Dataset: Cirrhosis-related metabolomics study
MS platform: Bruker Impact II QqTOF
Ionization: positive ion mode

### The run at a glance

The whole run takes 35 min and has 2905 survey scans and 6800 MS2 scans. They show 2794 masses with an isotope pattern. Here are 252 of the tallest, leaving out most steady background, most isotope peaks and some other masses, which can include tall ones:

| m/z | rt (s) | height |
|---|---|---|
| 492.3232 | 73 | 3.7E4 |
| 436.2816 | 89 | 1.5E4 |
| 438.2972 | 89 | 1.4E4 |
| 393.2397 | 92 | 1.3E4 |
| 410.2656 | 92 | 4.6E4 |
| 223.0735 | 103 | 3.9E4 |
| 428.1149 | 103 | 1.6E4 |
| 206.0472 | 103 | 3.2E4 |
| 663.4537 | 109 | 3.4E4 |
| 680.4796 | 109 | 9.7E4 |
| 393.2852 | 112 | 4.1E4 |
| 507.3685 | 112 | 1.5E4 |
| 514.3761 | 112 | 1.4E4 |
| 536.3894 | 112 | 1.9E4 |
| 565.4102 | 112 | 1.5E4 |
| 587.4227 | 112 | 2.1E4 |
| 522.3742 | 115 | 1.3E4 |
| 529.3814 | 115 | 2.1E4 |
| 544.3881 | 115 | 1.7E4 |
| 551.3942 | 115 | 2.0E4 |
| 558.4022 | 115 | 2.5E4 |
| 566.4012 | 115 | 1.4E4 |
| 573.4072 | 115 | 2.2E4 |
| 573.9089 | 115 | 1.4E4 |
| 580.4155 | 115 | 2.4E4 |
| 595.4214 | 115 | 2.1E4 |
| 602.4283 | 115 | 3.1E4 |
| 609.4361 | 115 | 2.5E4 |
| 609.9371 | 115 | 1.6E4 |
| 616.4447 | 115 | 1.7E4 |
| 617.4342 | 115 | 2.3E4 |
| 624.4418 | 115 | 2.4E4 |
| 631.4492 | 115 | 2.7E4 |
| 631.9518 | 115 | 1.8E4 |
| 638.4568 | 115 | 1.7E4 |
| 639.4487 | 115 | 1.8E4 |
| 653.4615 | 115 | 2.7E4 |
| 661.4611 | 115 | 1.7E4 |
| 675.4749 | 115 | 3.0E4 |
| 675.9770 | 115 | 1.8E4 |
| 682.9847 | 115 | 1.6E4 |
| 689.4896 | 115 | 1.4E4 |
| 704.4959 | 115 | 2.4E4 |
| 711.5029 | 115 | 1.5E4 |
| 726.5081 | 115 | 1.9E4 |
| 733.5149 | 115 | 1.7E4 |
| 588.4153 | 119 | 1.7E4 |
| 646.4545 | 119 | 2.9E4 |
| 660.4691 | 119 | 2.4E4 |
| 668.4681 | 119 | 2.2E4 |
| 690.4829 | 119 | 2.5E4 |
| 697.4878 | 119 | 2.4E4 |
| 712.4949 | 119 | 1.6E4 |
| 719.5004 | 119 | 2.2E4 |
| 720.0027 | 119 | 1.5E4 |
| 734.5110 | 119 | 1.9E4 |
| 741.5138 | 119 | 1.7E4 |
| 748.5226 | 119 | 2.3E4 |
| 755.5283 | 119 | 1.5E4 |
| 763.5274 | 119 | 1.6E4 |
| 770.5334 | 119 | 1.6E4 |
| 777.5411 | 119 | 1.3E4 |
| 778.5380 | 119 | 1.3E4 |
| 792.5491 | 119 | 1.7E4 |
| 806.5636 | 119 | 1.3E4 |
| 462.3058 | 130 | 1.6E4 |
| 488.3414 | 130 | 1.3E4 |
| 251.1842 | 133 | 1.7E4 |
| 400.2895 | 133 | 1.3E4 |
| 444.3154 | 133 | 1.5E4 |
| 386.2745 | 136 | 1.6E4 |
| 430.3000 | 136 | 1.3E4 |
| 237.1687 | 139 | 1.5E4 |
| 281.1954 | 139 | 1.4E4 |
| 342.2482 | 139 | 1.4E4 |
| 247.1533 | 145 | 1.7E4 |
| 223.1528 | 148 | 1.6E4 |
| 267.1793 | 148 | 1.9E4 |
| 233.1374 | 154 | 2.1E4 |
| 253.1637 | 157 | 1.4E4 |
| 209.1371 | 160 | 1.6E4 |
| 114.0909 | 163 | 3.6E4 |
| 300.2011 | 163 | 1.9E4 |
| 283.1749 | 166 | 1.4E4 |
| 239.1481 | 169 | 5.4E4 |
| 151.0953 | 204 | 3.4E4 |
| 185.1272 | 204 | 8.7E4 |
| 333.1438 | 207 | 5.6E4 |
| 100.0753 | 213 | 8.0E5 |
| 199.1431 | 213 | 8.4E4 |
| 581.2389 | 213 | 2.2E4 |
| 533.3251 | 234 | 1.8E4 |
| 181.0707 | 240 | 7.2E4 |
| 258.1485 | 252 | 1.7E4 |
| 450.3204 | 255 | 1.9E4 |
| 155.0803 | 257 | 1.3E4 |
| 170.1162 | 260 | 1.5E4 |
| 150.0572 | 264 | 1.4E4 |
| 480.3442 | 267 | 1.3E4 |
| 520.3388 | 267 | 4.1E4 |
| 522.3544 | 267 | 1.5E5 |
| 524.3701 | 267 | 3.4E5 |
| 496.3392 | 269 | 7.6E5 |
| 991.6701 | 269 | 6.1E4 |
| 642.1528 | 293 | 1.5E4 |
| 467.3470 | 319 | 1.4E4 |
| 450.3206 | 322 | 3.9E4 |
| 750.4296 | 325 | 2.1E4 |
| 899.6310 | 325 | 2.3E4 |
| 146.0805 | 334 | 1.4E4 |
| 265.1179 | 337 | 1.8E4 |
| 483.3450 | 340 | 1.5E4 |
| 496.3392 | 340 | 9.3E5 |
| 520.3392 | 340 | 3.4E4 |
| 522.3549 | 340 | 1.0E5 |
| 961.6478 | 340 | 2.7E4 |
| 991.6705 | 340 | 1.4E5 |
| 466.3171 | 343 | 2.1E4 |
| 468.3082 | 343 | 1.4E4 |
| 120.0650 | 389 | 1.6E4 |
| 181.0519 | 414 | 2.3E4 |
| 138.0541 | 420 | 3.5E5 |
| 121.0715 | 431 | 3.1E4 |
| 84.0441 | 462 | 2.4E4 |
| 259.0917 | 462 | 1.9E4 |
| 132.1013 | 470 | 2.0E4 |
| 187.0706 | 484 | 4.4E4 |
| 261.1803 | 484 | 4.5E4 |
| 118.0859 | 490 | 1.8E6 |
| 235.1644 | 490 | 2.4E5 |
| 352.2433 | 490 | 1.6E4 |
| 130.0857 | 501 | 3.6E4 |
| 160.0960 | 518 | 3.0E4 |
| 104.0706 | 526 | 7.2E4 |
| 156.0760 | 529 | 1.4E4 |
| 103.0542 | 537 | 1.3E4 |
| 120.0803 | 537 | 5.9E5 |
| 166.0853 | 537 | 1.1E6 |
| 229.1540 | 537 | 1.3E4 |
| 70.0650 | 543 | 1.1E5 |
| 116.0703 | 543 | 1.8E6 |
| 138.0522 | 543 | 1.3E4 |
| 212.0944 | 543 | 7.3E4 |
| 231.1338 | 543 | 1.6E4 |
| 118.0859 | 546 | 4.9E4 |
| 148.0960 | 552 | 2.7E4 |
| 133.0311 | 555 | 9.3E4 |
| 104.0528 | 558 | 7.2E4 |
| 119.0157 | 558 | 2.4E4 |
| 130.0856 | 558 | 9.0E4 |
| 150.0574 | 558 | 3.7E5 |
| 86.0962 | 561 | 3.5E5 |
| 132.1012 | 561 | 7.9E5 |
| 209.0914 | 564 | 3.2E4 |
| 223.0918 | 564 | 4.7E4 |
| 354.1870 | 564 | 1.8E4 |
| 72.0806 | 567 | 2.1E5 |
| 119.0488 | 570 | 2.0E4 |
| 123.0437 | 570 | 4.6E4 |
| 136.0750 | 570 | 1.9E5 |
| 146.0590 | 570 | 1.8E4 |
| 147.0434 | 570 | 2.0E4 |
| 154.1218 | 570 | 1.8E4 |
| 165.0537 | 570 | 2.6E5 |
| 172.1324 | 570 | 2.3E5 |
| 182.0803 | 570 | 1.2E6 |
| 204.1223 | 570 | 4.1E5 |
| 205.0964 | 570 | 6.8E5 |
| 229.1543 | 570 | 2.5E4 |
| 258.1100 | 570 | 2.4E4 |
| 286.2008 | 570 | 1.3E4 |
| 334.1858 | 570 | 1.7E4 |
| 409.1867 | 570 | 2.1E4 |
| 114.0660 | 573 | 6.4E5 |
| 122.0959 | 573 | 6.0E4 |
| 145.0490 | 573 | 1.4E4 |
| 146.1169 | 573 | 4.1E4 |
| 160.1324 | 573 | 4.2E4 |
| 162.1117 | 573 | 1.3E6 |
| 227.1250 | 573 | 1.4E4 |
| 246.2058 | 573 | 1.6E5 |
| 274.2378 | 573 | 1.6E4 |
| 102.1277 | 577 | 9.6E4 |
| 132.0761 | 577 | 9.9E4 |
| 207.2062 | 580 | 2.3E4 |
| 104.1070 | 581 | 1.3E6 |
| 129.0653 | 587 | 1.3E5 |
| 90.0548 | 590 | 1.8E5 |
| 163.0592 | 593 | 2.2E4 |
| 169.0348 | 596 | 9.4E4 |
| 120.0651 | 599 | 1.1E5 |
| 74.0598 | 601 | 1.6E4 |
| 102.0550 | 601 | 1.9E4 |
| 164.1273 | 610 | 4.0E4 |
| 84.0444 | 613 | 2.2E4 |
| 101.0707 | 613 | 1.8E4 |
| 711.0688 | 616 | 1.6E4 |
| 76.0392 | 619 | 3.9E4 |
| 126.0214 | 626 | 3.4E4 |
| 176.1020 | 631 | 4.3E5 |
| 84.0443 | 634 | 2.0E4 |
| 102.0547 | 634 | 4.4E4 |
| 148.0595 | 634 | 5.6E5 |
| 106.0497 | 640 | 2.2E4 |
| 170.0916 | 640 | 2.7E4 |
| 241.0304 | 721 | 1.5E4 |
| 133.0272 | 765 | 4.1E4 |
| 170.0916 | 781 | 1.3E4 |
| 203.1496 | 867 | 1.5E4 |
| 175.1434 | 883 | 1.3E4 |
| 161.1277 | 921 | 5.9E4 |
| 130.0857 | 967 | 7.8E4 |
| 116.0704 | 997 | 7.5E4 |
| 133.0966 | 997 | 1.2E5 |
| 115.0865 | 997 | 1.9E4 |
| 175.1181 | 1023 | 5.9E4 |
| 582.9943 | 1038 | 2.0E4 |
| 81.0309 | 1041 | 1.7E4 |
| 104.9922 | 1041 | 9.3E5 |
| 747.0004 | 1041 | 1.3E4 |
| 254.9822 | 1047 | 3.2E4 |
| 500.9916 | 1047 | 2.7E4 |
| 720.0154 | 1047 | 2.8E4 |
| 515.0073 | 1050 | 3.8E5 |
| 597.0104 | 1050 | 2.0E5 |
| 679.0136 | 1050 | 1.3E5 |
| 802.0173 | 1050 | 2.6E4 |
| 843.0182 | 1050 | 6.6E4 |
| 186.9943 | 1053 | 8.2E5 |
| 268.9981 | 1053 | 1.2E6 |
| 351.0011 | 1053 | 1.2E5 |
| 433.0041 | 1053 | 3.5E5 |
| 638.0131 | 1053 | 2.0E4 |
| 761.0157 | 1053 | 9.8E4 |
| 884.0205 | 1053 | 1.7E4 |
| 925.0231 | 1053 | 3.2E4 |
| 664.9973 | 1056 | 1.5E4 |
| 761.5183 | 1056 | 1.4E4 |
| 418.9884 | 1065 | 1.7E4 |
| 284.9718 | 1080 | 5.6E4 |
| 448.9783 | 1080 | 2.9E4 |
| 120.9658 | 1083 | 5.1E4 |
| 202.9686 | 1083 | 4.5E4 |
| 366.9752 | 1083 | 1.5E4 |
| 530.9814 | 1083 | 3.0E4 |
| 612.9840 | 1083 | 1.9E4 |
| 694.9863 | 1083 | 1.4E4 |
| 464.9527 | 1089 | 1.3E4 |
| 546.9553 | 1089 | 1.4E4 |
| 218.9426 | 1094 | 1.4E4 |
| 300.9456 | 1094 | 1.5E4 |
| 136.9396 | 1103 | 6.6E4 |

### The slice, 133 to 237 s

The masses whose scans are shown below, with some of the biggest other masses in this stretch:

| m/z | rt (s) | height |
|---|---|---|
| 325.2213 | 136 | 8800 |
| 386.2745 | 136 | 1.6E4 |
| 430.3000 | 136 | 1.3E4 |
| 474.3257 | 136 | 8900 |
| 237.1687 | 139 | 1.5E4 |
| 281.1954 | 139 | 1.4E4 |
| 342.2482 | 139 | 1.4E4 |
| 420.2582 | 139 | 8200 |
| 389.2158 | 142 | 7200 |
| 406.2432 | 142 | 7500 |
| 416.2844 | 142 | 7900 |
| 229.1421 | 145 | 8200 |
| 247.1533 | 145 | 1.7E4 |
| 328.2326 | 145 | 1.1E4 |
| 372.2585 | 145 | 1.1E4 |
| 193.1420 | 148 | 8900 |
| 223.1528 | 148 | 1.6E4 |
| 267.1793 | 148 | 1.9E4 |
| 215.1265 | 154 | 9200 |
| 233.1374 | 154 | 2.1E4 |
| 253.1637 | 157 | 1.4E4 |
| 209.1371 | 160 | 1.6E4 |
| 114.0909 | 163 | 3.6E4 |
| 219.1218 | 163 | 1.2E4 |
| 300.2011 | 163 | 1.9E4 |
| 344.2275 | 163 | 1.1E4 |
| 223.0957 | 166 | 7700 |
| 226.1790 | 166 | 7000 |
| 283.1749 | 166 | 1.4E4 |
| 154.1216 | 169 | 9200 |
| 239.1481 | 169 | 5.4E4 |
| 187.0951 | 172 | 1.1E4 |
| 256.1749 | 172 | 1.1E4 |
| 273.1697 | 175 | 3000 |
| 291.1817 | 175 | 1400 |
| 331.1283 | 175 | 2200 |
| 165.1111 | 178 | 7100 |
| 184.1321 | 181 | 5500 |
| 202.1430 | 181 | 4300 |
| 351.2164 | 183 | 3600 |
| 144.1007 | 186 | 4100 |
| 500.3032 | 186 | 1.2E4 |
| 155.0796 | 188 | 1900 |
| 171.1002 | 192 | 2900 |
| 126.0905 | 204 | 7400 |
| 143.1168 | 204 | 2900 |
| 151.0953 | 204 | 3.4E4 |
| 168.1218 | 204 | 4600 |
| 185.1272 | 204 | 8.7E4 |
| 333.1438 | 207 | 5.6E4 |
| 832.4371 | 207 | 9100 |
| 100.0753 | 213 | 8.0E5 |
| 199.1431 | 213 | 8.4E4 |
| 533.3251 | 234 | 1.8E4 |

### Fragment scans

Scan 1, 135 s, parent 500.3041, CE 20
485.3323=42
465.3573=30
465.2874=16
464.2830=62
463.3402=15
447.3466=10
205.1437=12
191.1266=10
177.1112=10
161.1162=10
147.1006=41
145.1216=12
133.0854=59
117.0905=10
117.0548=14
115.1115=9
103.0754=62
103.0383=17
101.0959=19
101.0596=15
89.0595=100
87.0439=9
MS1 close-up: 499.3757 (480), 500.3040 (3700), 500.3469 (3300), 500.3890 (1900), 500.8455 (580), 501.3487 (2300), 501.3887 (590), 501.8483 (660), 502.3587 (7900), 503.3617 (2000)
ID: Tentative composition C26H46NO6S+. This ion alone may not settle the call. The spectrum may be mixed.
Peak assignments:
  m/z 87.0439 C4H7O2+
  m/z 101.0596 C5H9O2+
  m/z 101.0959 C6H13O+
  m/z 103.0383 C4H7O3+
  m/z 103.0754 C5H11O2+
  m/z 115.1115 C7H15O+
  m/z 117.0548 C5H9O3+
  m/z 117.0905 C6H13O2+
  m/z 145.1216 C8H17O2+
  m/z 147.1006 C7H15O3+
  m/z 161.1162 C8H17O3+
  m/z 191.1266 C9H19O4+
  m/z 205.1437 C10H21O4+
  m/z 464.2830 C26H42NO4S+

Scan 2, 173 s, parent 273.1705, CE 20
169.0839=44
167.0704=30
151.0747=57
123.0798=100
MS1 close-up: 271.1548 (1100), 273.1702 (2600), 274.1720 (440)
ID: Tentative composition C14H25O5+. This scan alone may not settle the call.
Peak assignments:
  m/z 123.0798 C8H11O+
  m/z 169.0839 C9H13O3+

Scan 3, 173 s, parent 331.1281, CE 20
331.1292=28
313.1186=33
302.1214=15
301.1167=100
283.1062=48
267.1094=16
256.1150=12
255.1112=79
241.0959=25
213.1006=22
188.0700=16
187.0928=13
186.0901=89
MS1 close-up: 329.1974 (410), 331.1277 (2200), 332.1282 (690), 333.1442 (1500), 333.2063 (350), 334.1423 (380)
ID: Tentative composition C17H19N2O5+.
Peak assignments:
  m/z 186.0901 C12H12NO+
  m/z 188.0700 C11H10NO2+
  m/z 213.1006 C13H13N2O+
  m/z 241.0959 C14H13N2O2+
  m/z 255.1112 C15H15N2O2+
  m/z 283.1062 C16H15N2O3+
  m/z 301.1167 C16H17N2O4+
  m/z 313.1186 C17H17N2O4+
  m/z 331.1292 C17H19N2O5+ (precursor)

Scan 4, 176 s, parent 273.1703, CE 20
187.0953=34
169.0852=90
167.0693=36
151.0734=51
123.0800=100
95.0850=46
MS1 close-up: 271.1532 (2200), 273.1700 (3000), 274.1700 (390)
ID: Tentative composition C14H25O5+. This scan alone may not settle the call.
Peak assignments:
  m/z 95.0850 C7H11+
  m/z 123.0800 C8H11O+
  m/z 169.0852 C9H13O3+
  m/z 187.0953 C9H15O4+

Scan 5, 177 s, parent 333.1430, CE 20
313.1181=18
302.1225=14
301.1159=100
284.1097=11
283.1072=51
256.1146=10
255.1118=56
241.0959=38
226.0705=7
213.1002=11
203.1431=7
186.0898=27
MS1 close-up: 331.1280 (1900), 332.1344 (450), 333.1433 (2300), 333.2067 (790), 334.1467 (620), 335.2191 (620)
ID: C17H21N2O5+; most likely C17H20N2O5 as [M+H]+. No structure assigned.
Peak assignments:
  m/z 186.0898 C12H12NO+
  m/z 203.1431 C14H19O+
  m/z 213.1002 C13H13N2O+
  m/z 226.0705 C10H12NO5+
  m/z 241.0959 C14H13N2O2+
  m/z 255.1118 C15H15N2O2+
  m/z 283.1072 C16H15N2O3+
  m/z 301.1159 C16H17N2O4+

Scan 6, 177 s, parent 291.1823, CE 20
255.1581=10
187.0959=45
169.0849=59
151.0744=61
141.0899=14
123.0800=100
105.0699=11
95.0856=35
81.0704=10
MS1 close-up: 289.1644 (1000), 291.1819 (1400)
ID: C14H27O6+; most likely C14H26O6 as [M+H]+. No structure assigned.
Peak assignments:
  m/z 81.0704 C6H9+
  m/z 95.0856 C7H11+
  m/z 105.0699 C8H9+
  m/z 123.0800 C8H11O+
  m/z 141.0899 C8H13O2+
  m/z 151.0744 C9H11O2+
  m/z 187.0959 C9H15O4+
  m/z 255.1581 C14H23O4+

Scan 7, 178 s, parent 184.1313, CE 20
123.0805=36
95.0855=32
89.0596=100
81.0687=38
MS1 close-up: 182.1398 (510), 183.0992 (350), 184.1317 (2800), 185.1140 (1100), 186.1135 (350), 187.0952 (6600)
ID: Tentative composition C10H18NO2+.
Peak assignments:
  m/z 81.0687 C6H9+
  m/z 95.0855 C7H11+
  m/z 123.0805 C8H11O+

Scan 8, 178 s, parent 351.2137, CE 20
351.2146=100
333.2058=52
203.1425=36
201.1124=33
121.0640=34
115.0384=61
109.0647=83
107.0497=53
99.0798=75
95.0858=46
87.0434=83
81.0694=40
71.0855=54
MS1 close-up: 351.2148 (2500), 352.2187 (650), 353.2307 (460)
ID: C20H31O5+; most likely C20H30O5 as [M+H]+. No structure assigned.
Peak assignments:
  m/z 71.0855 C5H11+
  m/z 81.0694 C6H9+
  m/z 87.0434 C4H7O2+
  m/z 95.0858 C7H11+
  m/z 99.0798 C6H11O+
  m/z 107.0497 C7H7O+
  m/z 109.0647 C7H9O+
  m/z 115.0384 C5H7O3+
  m/z 121.0640 C8H9O+
  m/z 201.1124 C10H17O4+
  m/z 203.1425 C14H19O+
  m/z 333.2058 C20H29O4+
  m/z 351.2146 C20H31O5+ (precursor)

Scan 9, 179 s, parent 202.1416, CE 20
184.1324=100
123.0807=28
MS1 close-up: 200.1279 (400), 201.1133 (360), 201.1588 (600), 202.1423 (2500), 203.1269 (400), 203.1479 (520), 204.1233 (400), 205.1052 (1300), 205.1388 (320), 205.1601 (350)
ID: [M+H]+ of C10H19NO3; best candidate, uncertain: 9-(methylamino)-9-oxononanoic acid, CNC(=O)CCCCCCCC(=O)O. Likely class: Fatty Acyls. This scan alone may not settle the call.
Peak assignments:
  m/z 123.0807 C8H11O+
  m/z 184.1324 C10H18NO2+
Possible structures for C10H19NO3 [M+H]+ (probability):
  9-(methylamino)-9-oxononanoic acid, CNC(=O)CCCCCCCC(=O)O, p=68%
  other, p=32%

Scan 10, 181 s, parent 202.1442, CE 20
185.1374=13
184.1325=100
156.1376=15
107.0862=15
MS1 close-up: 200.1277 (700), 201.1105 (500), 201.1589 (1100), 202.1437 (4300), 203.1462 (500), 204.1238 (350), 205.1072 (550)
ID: C10H20NO3+; most likely C10H19NO3 as [M+H]+. No structure assigned.
Peak assignments:
  m/z 107.0862 C8H11+
  m/z 156.1376 C9H18NO+
  m/z 184.1325 C10H18NO2+
Possible structures for C10H19NO3 [M+H]+ (probability):
  9-(methylamino)-9-oxononanoic acid, CNC(=O)CCCCCCCC(=O)O, p=31%
  other, p=69%

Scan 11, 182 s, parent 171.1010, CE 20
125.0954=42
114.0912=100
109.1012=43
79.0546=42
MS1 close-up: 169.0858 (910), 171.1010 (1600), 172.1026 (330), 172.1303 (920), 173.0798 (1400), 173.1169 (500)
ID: Tentative composition C9H15O3+. This scan alone may not settle the call.
Peak assignments:
  m/z 79.0546 C6H7+
  m/z 109.1012 C8H13+
  m/z 125.0954 C8H13O+

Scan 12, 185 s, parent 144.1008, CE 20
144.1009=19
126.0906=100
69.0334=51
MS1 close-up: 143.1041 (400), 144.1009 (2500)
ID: The ion is C7H14NO2+.
Peak assignments:
  m/z 69.0334 C4H5O+
  m/z 126.0906 C7H12NO+
  m/z 144.1009 C7H14NO2+ (precursor)

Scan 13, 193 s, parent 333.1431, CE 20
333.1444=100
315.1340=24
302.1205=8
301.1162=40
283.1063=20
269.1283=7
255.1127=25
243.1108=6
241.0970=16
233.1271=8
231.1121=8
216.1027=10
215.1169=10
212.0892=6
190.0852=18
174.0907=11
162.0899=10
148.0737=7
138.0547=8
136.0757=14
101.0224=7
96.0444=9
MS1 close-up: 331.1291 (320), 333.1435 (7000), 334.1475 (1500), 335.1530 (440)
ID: C17H21N2O5+; most likely C17H20N2O5 as [M+H]+. No structure assigned.
Peak assignments:
  m/z 96.0444 C5H6NO+
  m/z 101.0224 C4H5O3+
  m/z 136.0757 C8H10NO+
  m/z 138.0547 C7H8NO2+
  m/z 148.0737 C9H10NO+
  m/z 162.0899 C10H12NO+
  m/z 174.0907 C11H12NO+
  m/z 190.0852 C11H12NO2+
  m/z 212.0892 C10H14NO4+
  m/z 215.1169 C13H15N2O+
  m/z 216.1027 C13H14NO2+
  m/z 231.1121 C13H15N2O2+
  m/z 233.1271 C13H17N2O2+
  m/z 241.0970 C14H13N2O2+
  m/z 243.1108 C14H15N2O2+
  m/z 255.1127 C15H15N2O2+
  m/z 269.1283 C16H17N2O2+
  m/z 283.1063 C16H15N2O3+
  m/z 301.1162 C16H17N2O4+
  m/z 315.1340 C17H19N2O4+
  m/z 333.1444 C17H21N2O5+ (precursor)

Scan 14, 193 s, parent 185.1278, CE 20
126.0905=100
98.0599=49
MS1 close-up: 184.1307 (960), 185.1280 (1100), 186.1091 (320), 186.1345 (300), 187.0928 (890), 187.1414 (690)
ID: [M+H]+ of C9H16N2O2; best candidate, uncertain: N-[3-(2-oxopyrrolidin-1-yl)propyl]acetamide, CC(=O)NCCCN1CCCC1=O.
Peak assignments:
  m/z 98.0599 C5H8NO+
  m/z 126.0905 C7H12NO+
Possible structures for C9H16N2O2 [M+H]+ (probability):
  N-[3-(2-oxopyrrolidin-1-yl)propyl]acetamide, CC(=O)NCCCN1CCCC1=O, p=70%
  other, p=30%

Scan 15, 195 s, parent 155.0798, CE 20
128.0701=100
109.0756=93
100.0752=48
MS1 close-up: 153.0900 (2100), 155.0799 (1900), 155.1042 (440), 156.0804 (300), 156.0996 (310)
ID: [M+H]+ of C7H10N2O2, probably 1-(cyanomethyl)pyrrolidine-2-carboxylic acid, N#CCN1CCCC1C(=O)O.
Peak assignments:
  m/z 100.0752 C5H10NO+
  m/z 109.0756 C6H9N2+
  m/z 128.0701 C6H10NO2+
Possible structures for C7H10N2O2 [M+H]+ (probability):
  1-(cyanomethyl)pyrrolidine-2-carboxylic acid, N#CCN1CCCC1C(=O)O, p=71%
  other, p=29%

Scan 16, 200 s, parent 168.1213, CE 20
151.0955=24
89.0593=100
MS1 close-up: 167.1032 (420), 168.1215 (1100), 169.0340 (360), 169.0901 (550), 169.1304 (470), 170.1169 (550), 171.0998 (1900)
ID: [M+NH4]+ of C6H14O4, probably Triethylene glycol, OCCOCCOCCO. This scan alone may not settle the call.
Peak assignments:
  m/z 89.0593 C4H9O2+ from *CCOCCO
  m/z 151.0955 C6H15O4+
Possible structures for C6H14O4 [M+NH4]+ (probability):
  Triethylene glycol, OCCOCCOCCO, p=77%
  other, p=23%

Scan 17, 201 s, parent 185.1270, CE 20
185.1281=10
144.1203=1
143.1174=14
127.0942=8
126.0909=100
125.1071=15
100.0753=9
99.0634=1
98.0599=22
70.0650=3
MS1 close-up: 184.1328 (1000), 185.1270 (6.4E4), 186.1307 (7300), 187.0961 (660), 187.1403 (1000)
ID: [M+H]+ of C9H16N2O2, probably N-[3-(2-oxopyrrolidin-1-yl)propyl]acetamide, CC(=O)NCCCN1CCCC1=O.
Peak assignments:
  m/z 98.0599 C5H8NO+
  m/z 100.0753 C5H10NO+
  m/z 125.1071 C7H13N2+
  m/z 126.0909 C7H12NO+ from *CCCN1CCCC1=O
  m/z 143.1174 C7H15N2O+
  m/z 185.1281 C9H17N2O2+ (precursor)
Possible structures for C9H16N2O2 [M+H]+ (probability):
  N-[3-(2-oxopyrrolidin-1-yl)propyl]acetamide, CC(=O)NCCCN1CCCC1=O, p=77%
  other, p=23%

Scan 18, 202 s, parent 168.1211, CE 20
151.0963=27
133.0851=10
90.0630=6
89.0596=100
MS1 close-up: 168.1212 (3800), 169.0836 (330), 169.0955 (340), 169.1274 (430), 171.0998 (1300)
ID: [M+NH4]+ of C6H14O4, probably Triethylene glycol, OCCOCCOCCO.
Peak assignments:
  m/z 89.0596 C4H9O2+ from *CCOCCO
  m/z 133.0851 C6H13O3+
  m/z 151.0963 C6H15O4+
Possible structures for C6H14O4 [M+NH4]+ (probability):
  Triethylene glycol, OCCOCCOCCO, p=81%
  other, p=19%

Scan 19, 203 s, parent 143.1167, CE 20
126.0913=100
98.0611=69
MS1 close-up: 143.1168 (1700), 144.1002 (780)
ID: Elutes with scan 17, which has this ion among its fragments, so it may be a piece formed before the scan. Going by this scan only: [M+H]+ of C7H14N2O, probably 1-(3-aminopropyl)pyrrolidin-2-one, NCCCN1CCCC1=O.
Peak assignments:
  m/z 98.0611 C5H8NO+
  m/z 126.0913 C7H12NO+
Possible structures for C7H14N2O [M+H]+ (probability):
  1-(3-aminopropyl)pyrrolidin-2-one, NCCCN1CCCC1=O, p=76%
  other, p=24%

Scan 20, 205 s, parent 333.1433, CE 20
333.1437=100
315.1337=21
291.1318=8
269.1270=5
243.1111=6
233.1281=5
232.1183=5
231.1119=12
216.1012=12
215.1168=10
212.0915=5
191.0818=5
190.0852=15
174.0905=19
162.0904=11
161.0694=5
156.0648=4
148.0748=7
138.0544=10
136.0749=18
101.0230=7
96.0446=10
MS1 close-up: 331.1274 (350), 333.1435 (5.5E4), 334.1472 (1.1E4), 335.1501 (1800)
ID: Tentative composition C17H21N2O5+.
Peak assignments:
  m/z 96.0446 C5H6NO+
  m/z 101.0230 C4H5O3+
  m/z 136.0749 C8H10NO+
  m/z 138.0544 C7H8NO2+
  m/z 148.0748 C9H10NO+
  m/z 156.0648 C7H10NO3+
  m/z 161.0694 C9H9N2O+
  m/z 162.0904 C10H12NO+
  m/z 174.0905 C11H12NO+
  m/z 190.0852 C11H12NO2+
  m/z 191.0818 C10H11N2O2+
  m/z 212.0915 C10H14NO4+
  m/z 215.1168 C13H15N2O+
  m/z 216.1012 C13H14NO2+
  m/z 231.1119 C13H15N2O2+
  m/z 233.1281 C13H17N2O2+
  m/z 243.1111 C14H15N2O2+
  m/z 269.1270 C16H17N2O2+
  m/z 291.1318 C15H19N2O4+
  m/z 315.1337 C17H19N2O4+
  m/z 333.1437 C17H21N2O5+ (precursor)

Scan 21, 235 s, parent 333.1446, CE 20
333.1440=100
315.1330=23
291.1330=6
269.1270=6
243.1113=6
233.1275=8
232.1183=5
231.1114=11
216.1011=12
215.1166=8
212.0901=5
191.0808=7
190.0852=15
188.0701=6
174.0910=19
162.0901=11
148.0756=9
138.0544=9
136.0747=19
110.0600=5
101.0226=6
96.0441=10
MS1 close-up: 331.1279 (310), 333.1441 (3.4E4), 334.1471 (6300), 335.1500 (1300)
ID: Tentative composition C17H21N2O5+.
Peak assignments:
  m/z 96.0441 C5H6NO+
  m/z 101.0226 C4H5O3+
  m/z 110.0600 C6H8NO+
  m/z 136.0747 C8H10NO+
  m/z 138.0544 C7H8NO2+
  m/z 148.0756 C9H10NO+
  m/z 162.0901 C10H12NO+
  m/z 174.0910 C11H12NO+
  m/z 188.0701 C11H10NO2+
  m/z 190.0852 C11H12NO2+
  m/z 191.0808 C10H11N2O2+
  m/z 212.0901 C10H14NO4+
  m/z 215.1166 C13H15N2O+
  m/z 216.1011 C13H14NO2+
  m/z 231.1114 C13H15N2O2+
  m/z 233.1275 C13H17N2O2+
  m/z 243.1113 C14H15N2O2+
  m/z 269.1270 C16H17N2O2+
  m/z 291.1330 C15H19N2O4+
  m/z 315.1330 C17H19N2O4+
  m/z 333.1440 C17H21N2O5+ (precursor)

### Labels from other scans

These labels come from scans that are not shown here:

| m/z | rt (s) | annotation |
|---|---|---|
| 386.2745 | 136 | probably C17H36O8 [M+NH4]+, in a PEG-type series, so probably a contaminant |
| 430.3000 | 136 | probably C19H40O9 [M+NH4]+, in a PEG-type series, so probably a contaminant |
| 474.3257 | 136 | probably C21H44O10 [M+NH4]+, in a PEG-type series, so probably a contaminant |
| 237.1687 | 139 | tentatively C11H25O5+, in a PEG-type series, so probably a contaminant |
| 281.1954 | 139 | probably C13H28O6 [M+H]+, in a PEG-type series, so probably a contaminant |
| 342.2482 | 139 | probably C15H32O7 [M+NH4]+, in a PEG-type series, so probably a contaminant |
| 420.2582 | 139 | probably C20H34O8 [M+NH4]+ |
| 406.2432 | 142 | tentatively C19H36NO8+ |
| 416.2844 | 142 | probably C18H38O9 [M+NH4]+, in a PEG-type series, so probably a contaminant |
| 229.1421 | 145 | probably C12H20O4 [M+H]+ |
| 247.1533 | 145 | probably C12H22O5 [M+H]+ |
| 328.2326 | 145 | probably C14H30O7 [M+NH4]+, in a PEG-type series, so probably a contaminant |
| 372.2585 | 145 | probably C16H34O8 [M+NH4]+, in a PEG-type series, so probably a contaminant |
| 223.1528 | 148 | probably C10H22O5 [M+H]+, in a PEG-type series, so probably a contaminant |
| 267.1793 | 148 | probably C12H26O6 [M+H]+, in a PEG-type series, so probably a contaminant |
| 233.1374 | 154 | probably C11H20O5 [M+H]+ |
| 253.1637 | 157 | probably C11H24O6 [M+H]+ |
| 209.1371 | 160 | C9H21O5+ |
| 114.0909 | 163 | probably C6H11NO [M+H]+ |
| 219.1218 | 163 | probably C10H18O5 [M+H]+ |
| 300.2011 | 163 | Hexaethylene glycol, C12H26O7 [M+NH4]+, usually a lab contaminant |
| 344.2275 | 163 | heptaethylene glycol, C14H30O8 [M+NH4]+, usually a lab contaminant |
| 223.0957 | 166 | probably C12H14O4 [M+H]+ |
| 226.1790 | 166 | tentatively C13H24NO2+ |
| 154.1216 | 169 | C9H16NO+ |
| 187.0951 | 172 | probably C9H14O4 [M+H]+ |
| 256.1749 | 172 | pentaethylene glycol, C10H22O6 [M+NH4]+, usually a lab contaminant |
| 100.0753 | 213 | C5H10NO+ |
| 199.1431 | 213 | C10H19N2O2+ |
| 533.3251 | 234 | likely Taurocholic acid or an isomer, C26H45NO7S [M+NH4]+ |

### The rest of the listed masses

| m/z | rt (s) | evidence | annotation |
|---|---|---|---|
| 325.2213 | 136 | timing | probably [M+H]+ of the molecule that gives 342.2482 (C15H32O7), in a PEG-type series, so probably a contaminant |
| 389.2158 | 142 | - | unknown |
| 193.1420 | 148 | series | probably a PEG-type polymer or detergent, in a series with steps of C2H4O |
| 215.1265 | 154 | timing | probably [M+H-H2O]+ of the molecule that gives 233.1374 (C11H20O5) |
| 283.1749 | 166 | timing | probably [M+H]+ of the molecule that gives 300.2011 (Hexaethylene glycol), usually a lab contaminant |
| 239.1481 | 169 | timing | probably [M+H]+ of the molecule that gives 256.1749 (pentaethylene glycol), usually a lab contaminant |
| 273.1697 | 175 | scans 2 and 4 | tentatively C14H25O5+ |
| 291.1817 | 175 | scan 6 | probably C14H26O6 [M+H]+ |
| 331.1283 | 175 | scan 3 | tentatively C17H19N2O5+ |
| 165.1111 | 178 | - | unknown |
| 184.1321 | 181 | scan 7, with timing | C10H18NO2+, probably an in-source fragment of the molecule that gives 202.1430 (tentatively 9-(methylamino)-9-oxononanoic acid) |
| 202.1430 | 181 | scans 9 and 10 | tentatively 9-(methylamino)-9-oxononanoic acid, C10H19NO3 [M+H]+ |
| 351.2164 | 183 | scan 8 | probably C20H30O5 [M+H]+ |
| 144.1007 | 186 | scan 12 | C7H14NO2+ |
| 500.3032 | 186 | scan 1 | tentatively C26H46NO6S+ (the spectrum may be mixed) |
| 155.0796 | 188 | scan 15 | likely 1-(cyanomethyl)pyrrolidine-2-carboxylic acid, C7H10N2O2 [M+H]+ |
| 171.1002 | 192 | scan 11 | tentatively C9H15O3+ |
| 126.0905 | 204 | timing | probably an in-source fragment of the molecule that gives 185.1272 (likely N-[3-(2-oxopyrrolidin-1-yl)propyl]acetamide) |
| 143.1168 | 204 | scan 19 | likely 1-(3-aminopropyl)pyrrolidin-2-one, C7H14N2O [M+H]+ |
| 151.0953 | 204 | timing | probably [M+H]+ of the molecule that gives 168.1218 (likely Triethylene glycol), usually a lab contaminant |
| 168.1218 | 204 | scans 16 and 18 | likely Triethylene glycol, C6H14O4 [M+NH4]+, usually a lab contaminant |
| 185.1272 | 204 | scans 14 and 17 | likely N-[3-(2-oxopyrrolidin-1-yl)propyl]acetamide, C9H16N2O2 [M+H]+ |
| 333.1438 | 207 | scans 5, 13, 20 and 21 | probably C17H20N2O5 [M+H]+ |
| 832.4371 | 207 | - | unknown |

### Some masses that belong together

- At 139 s, 2 masses probably come from one molecule, C15H32O7, in a PEG-type series, so probably a contaminant: 342.2482 [M+NH4]+ and 325.2213 [M+H]+.
- At 154 s, 2 masses probably come from one molecule, C11H20O5: 233.1374 [M+H]+ and 215.1265 [M+H-H2O]+.
- At 163 s, 2 masses probably come from one molecule, Hexaethylene glycol (C12H26O7), usually a lab contaminant: 300.2011 [M+NH4]+ and 283.1749 [M+H]+.
- At 172 s, 2 masses probably come from one molecule, pentaethylene glycol (C10H22O6), usually a lab contaminant: 256.1749 [M+NH4]+ and 239.1481 [M+H]+.
- At 181 s, 2 masses probably come from one molecule, tentatively 9-(methylamino)-9-oxononanoic acid (C10H19NO3): 202.1430 [M+H]+ and 184.1321 fragment.
- At 204 s, 2 masses probably come from one molecule, likely N-[3-(2-oxopyrrolidin-1-yl)propyl]acetamide (C9H16N2O2): 185.1272 [M+H]+ and 126.0905 fragment.
- At 204 s, 2 masses probably come from one molecule, likely Triethylene glycol (C6H14O4), usually a lab contaminant: 168.1218 [M+NH4]+ and 151.0953 [M+H]+.